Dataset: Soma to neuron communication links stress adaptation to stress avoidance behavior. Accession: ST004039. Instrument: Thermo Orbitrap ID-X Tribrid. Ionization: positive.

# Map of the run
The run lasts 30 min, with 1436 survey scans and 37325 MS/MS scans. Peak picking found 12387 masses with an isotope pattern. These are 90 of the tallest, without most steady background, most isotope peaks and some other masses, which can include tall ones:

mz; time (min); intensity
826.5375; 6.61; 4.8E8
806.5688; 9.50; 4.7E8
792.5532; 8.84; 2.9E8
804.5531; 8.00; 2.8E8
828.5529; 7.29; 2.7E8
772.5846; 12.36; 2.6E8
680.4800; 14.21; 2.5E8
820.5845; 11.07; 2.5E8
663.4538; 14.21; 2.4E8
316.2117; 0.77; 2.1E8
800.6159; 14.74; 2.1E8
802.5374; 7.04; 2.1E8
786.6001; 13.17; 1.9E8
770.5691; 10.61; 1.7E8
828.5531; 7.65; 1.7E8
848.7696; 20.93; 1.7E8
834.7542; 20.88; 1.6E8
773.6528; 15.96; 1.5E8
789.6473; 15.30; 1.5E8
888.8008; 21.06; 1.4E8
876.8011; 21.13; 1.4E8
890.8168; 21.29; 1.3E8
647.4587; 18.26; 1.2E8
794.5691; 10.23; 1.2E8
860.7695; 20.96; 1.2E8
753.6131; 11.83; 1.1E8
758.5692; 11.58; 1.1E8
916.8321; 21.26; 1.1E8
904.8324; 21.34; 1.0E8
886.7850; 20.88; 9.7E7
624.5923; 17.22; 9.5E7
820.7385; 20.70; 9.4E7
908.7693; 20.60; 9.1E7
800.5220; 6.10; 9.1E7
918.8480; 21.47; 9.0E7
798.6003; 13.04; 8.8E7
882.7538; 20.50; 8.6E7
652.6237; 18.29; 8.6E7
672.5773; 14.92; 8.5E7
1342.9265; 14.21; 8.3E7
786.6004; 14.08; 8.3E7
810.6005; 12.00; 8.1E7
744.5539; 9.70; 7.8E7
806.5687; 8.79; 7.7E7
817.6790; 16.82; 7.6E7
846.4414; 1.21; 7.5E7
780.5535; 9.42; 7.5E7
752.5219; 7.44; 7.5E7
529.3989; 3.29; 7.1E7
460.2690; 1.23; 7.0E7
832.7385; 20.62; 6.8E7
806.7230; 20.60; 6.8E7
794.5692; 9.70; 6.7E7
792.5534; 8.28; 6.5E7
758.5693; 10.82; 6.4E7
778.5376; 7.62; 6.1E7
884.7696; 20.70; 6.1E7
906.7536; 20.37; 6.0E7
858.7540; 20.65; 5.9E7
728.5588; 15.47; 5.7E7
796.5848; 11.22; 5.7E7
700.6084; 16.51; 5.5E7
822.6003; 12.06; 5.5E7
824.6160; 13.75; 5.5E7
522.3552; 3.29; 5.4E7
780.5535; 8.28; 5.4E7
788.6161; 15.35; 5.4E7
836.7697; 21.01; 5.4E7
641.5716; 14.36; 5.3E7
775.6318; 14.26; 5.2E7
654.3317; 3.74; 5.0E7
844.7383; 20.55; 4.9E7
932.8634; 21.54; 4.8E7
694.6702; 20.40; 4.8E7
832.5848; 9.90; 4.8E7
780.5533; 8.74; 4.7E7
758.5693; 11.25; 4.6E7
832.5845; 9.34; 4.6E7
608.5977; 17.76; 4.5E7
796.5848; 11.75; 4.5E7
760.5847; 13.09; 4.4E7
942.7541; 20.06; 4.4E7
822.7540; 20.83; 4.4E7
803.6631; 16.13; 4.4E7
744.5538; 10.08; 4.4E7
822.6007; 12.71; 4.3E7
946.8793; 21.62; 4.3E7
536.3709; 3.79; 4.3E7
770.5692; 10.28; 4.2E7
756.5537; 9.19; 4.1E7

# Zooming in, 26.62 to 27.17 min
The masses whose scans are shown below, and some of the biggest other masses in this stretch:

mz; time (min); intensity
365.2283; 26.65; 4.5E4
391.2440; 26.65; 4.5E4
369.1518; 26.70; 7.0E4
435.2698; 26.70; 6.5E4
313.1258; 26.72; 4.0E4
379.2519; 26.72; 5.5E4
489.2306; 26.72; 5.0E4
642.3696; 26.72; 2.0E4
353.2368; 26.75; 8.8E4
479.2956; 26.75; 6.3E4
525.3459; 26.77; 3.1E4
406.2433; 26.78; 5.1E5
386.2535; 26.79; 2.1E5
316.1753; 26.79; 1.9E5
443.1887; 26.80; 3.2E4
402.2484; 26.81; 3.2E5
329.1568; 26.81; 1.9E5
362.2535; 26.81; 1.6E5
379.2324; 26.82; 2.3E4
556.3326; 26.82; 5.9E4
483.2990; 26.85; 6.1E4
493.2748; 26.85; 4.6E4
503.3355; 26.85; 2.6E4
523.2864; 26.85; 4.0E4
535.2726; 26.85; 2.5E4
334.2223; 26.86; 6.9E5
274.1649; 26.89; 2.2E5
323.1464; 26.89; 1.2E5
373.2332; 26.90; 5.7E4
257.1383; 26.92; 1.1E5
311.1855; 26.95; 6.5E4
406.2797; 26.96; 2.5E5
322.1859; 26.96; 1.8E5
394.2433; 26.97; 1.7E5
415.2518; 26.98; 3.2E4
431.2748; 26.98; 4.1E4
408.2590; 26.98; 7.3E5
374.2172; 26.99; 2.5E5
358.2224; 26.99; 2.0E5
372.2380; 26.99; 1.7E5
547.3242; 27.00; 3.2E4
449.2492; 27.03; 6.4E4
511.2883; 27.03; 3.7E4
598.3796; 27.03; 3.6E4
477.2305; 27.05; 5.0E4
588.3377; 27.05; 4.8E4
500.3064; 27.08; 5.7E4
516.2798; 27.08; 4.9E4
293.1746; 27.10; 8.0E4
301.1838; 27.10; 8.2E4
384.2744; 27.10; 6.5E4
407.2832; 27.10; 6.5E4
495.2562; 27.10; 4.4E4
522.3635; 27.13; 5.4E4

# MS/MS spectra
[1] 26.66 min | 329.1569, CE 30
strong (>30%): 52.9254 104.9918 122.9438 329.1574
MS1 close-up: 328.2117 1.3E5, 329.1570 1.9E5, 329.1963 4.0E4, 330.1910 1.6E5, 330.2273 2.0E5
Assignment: Tentative composition C14H26NaO7+. This ion alone may not settle the call. Much of the strong signal is not assigned to this ion.

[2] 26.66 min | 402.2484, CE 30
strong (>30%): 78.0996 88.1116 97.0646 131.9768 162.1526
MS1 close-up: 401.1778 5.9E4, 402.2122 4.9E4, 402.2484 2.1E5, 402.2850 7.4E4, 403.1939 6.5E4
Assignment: Tentative composition C20H36NO7+. This ion alone may not settle the call. Much of the strong signal is not assigned to this ion.

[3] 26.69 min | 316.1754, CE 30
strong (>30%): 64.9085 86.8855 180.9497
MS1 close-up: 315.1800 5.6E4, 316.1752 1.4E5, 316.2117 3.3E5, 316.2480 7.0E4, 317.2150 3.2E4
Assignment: Tentative composition C15H26NO6+. This scan alone may not settle the call. Much of the strong signal is not assigned to this ion. The spectrum may be mixed.

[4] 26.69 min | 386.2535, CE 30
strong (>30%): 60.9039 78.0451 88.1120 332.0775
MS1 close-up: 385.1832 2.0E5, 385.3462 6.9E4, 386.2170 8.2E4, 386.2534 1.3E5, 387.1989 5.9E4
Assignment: Tentative composition C20H36NO6+. This scan alone may not settle the call. The spectrum may be mixed.

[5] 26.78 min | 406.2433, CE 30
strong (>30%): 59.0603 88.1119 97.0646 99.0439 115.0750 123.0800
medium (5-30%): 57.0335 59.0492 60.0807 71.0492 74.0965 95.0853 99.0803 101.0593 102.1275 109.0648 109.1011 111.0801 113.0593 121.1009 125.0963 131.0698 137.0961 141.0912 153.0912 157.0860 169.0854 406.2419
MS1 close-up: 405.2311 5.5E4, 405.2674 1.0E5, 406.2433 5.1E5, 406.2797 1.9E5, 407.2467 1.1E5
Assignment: Tentative composition C19H36NO8+.
Fragment ions: 406.2419 precursor | 169.0854 C9H13O3+ | 157.0860 C8H13O3+ | 153.0912 C9H13O2+ | 141.0912 C8H13O2+ | 137.0961 C9H13O+ | 131.0698 C6H11O3+ | 125.0963 C8H13O+ | 123.0800 C8H11O+ | 121.1009 C9H13+ | 115.0750 C6H11O2+ | 113.0593 C6H9O2+ | 111.0801 C7H11O+ | 109.1011 C8H13+ | 109.0648 C7H9O+ | 101.0593 C5H9O2+ | 99.0803 C6H11O+ | 99.0439 C5H7O2+ | 97.0646 C6H9O+ | 95.0853 C7H11+ | 71.0492 C4H7O+ | 59.0492 C3H7O+ | 57.0335 C3H5O+

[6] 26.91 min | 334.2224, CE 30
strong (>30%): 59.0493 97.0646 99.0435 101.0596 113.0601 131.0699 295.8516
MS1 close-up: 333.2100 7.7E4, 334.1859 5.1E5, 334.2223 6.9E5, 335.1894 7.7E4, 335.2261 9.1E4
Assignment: Ion formula C16H32NO6+; adduct and structure open.
Fragment ions: 131.0699 C6H11O3+ | 113.0601 C6H9O2+ | 101.0596 C5H9O2+ | 99.0435 C5H7O2+ | 97.0646 C6H9O+ | 59.0493 C3H7O+

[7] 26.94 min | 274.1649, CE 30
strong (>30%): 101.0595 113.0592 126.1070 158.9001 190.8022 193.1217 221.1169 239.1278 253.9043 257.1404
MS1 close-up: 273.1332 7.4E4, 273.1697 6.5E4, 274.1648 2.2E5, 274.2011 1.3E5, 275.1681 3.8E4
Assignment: Likely formula C13H20O5 ([M+NH4]+, ion C13H24NO5+).
Fragment ions: 239.1278 C13H19O4+ (H2O + NH3 lost) | 221.1169 C13H17O3+ (2 H2O + NH3 lost) | 193.1217 C12H17O2+ | 113.0592 C6H9O2+ | 101.0595 C5H9O2+

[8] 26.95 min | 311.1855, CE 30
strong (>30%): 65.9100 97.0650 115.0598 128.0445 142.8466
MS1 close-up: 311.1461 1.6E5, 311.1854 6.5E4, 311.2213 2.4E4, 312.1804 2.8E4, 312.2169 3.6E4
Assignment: Tentative composition C17H27O5+. This scan alone may not settle the call. The spectrum may be mixed.

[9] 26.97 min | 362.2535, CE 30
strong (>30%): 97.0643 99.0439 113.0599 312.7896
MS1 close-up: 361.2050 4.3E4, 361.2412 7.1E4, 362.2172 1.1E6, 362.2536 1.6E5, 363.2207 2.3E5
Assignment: Ion formula C18H36NO6+; adduct and structure open.
Fragment ions: 113.0599 C6H9O2+ | 99.0439 C5H7O2+ | 97.0643 C6H9O+

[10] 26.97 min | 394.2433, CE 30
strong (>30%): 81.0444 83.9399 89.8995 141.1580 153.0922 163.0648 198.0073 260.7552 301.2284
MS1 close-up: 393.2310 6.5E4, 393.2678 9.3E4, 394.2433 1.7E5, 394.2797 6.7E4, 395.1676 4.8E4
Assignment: Tentative composition C18H36NO8+. This ion alone may not settle the call. Much of the strong signal is not assigned to this ion.

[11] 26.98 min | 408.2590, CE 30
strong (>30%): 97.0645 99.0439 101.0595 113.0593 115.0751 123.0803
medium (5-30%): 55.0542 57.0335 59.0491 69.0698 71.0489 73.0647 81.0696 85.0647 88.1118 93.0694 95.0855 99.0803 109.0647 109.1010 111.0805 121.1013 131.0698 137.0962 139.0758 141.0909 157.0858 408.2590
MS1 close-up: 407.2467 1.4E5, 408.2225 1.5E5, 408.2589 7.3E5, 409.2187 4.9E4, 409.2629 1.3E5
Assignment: Ion formula C19H38NO8+; adduct and structure open.
Fragment ions: 408.2590 precursor | 157.0858 C8H13O3+ | 141.0909 C8H13O2+ | 139.0758 C8H11O2+ | 137.0962 C9H13O+ | 131.0698 C6H11O3+ | 123.0803 C8H11O+ | 121.1013 C9H13+ | 115.0751 C6H11O2+ | 113.0593 C6H9O2+ | 111.0805 C7H11O+ | 109.1010 C8H13+ | 109.0647 C7H9O+ | 101.0595 C5H9O2+ | 99.0803 C6H11O+ | 99.0439 C5H7O2+ | 97.0645 C6H9O+ | 95.0855 C7H11+ | 93.0694 C7H9+ | 85.0647 C5H9O+ | 81.0696 C6H9+ | 73.0647 C4H9O+ | 71.0489 C4H7O+ | 69.0698 C5H9+ | 59.0491 C3H7O+ | 57.0335 C3H5O+ | 55.0542 C4H7+

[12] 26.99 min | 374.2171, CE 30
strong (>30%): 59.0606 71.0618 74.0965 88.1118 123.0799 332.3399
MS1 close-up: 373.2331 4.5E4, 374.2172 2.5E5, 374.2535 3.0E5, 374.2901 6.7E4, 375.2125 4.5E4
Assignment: Tentative composition C18H32NO7+. This scan alone may not settle the call. The spectrum may be mixed.
Fragment ions: 123.0799 C8H11O+ | 88.1118 C5H14N+ | 74.0965 C4H12N+

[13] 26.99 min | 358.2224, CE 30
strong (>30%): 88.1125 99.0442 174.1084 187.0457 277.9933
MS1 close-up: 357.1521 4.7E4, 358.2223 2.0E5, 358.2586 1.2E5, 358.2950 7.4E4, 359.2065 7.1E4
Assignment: Tentative composition C18H32NO6+. This scan alone may not settle the call. The spectrum may be mixed.
Fragment ions: 99.0442 C5H7O2+ | 88.1125 C5H14N+

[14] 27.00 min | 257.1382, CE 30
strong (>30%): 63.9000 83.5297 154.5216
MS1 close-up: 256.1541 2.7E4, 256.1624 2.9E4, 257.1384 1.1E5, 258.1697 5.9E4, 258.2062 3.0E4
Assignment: Tentative composition C13H21O5+. This ion alone may not settle the call. Much of the strong signal is not assigned to this ion.

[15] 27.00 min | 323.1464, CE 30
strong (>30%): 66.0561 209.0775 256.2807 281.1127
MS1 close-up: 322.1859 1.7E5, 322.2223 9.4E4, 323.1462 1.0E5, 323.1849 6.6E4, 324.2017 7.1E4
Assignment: Ion formula C15H24NaO6+; adduct and structure open. This ion alone may not settle the call. Much of the strong signal is not assigned to this ion. The spectrum may be mixed.

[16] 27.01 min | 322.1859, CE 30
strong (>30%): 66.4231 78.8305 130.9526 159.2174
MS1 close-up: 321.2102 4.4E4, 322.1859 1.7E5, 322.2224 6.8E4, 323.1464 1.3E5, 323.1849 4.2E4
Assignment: Tentative composition C14H28NO7+. This scan alone may not settle the call. Much of the strong signal is not assigned to this ion.

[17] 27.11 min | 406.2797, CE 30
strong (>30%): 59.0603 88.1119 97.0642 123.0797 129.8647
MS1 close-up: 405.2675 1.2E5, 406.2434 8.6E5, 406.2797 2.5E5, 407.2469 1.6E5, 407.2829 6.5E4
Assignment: Tentative composition C20H40NO7+. This scan alone may not settle the call. The spectrum may be mixed.
Fragment ions: 123.0797 C8H11O+ | 97.0642 C6H9O+ | 88.1119 C5H14N+

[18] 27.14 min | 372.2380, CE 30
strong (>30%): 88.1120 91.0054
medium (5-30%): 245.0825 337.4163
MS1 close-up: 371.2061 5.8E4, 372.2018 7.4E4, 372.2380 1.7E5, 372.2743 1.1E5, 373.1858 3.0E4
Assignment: Tentative composition C19H34NO6+. This scan alone may not settle the call. The spectrum may be mixed.
Fragment ions: 88.1120 C5H14N+

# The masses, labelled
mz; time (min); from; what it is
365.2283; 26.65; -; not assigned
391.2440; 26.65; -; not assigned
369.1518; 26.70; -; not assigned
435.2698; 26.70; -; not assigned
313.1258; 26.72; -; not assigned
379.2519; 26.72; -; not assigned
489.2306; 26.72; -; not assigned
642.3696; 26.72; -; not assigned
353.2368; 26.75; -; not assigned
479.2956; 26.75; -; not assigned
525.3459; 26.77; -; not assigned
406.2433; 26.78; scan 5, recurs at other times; tentatively C19H36NO8+ (perhaps background, or a peak's tail)
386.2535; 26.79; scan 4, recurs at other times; tentatively C20H36NO6+ (the spectrum may be mixed) (perhaps background, or a peak's tail)
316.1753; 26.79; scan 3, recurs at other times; tentatively C15H26NO6+ (the spectrum may be mixed) (perhaps background, or a peak's tail)
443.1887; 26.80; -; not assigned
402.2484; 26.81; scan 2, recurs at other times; tentatively C20H36NO7+ (the spectrum may be mixed) (perhaps background, or a peak's tail)
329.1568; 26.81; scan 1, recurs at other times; tentatively C14H26NaO7+ (the spectrum may be mixed) (perhaps background, or a peak's tail)
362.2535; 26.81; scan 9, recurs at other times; C18H36NO6+ (perhaps background, or a peak's tail)
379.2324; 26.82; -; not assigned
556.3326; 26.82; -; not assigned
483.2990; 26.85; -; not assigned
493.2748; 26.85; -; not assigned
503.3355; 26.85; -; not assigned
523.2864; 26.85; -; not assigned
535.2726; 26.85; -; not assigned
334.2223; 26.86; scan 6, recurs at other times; C16H32NO6+ (perhaps background, or a peak's tail)
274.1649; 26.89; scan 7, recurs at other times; probably C13H20O5 [M+NH4]+ (perhaps background, or a peak's tail)
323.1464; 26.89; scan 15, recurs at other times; probably C15H24NaO6+ (the spectrum may be mixed) (perhaps background, or a peak's tail)
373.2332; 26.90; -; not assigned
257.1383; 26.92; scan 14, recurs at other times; tentatively C13H21O5+ (the spectrum may be mixed) (perhaps background, or a peak's tail)
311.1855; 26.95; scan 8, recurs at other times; tentatively C17H27O5+ (the spectrum may be mixed) (perhaps background, or a peak's tail)
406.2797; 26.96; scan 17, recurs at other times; tentatively C20H40NO7+ (the spectrum may be mixed) (perhaps background, or a peak's tail)
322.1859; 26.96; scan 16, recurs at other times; tentatively C14H28NO7+ (the spectrum may be mixed) (perhaps background, or a peak's tail)
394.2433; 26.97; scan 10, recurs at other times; tentatively C18H36NO8+ (the spectrum may be mixed) (perhaps background, or a peak's tail)
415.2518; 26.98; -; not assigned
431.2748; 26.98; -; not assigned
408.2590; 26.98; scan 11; C19H38NO8+
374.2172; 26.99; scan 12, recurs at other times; tentatively C18H32NO7+ (the spectrum may be mixed) (perhaps background, or a peak's tail)
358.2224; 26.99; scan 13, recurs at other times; tentatively C18H32NO6+ (the spectrum may be mixed) (perhaps background, or a peak's tail)
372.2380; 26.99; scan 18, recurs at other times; tentatively C19H34NO6+ (the spectrum may be mixed) (perhaps background, or a peak's tail)
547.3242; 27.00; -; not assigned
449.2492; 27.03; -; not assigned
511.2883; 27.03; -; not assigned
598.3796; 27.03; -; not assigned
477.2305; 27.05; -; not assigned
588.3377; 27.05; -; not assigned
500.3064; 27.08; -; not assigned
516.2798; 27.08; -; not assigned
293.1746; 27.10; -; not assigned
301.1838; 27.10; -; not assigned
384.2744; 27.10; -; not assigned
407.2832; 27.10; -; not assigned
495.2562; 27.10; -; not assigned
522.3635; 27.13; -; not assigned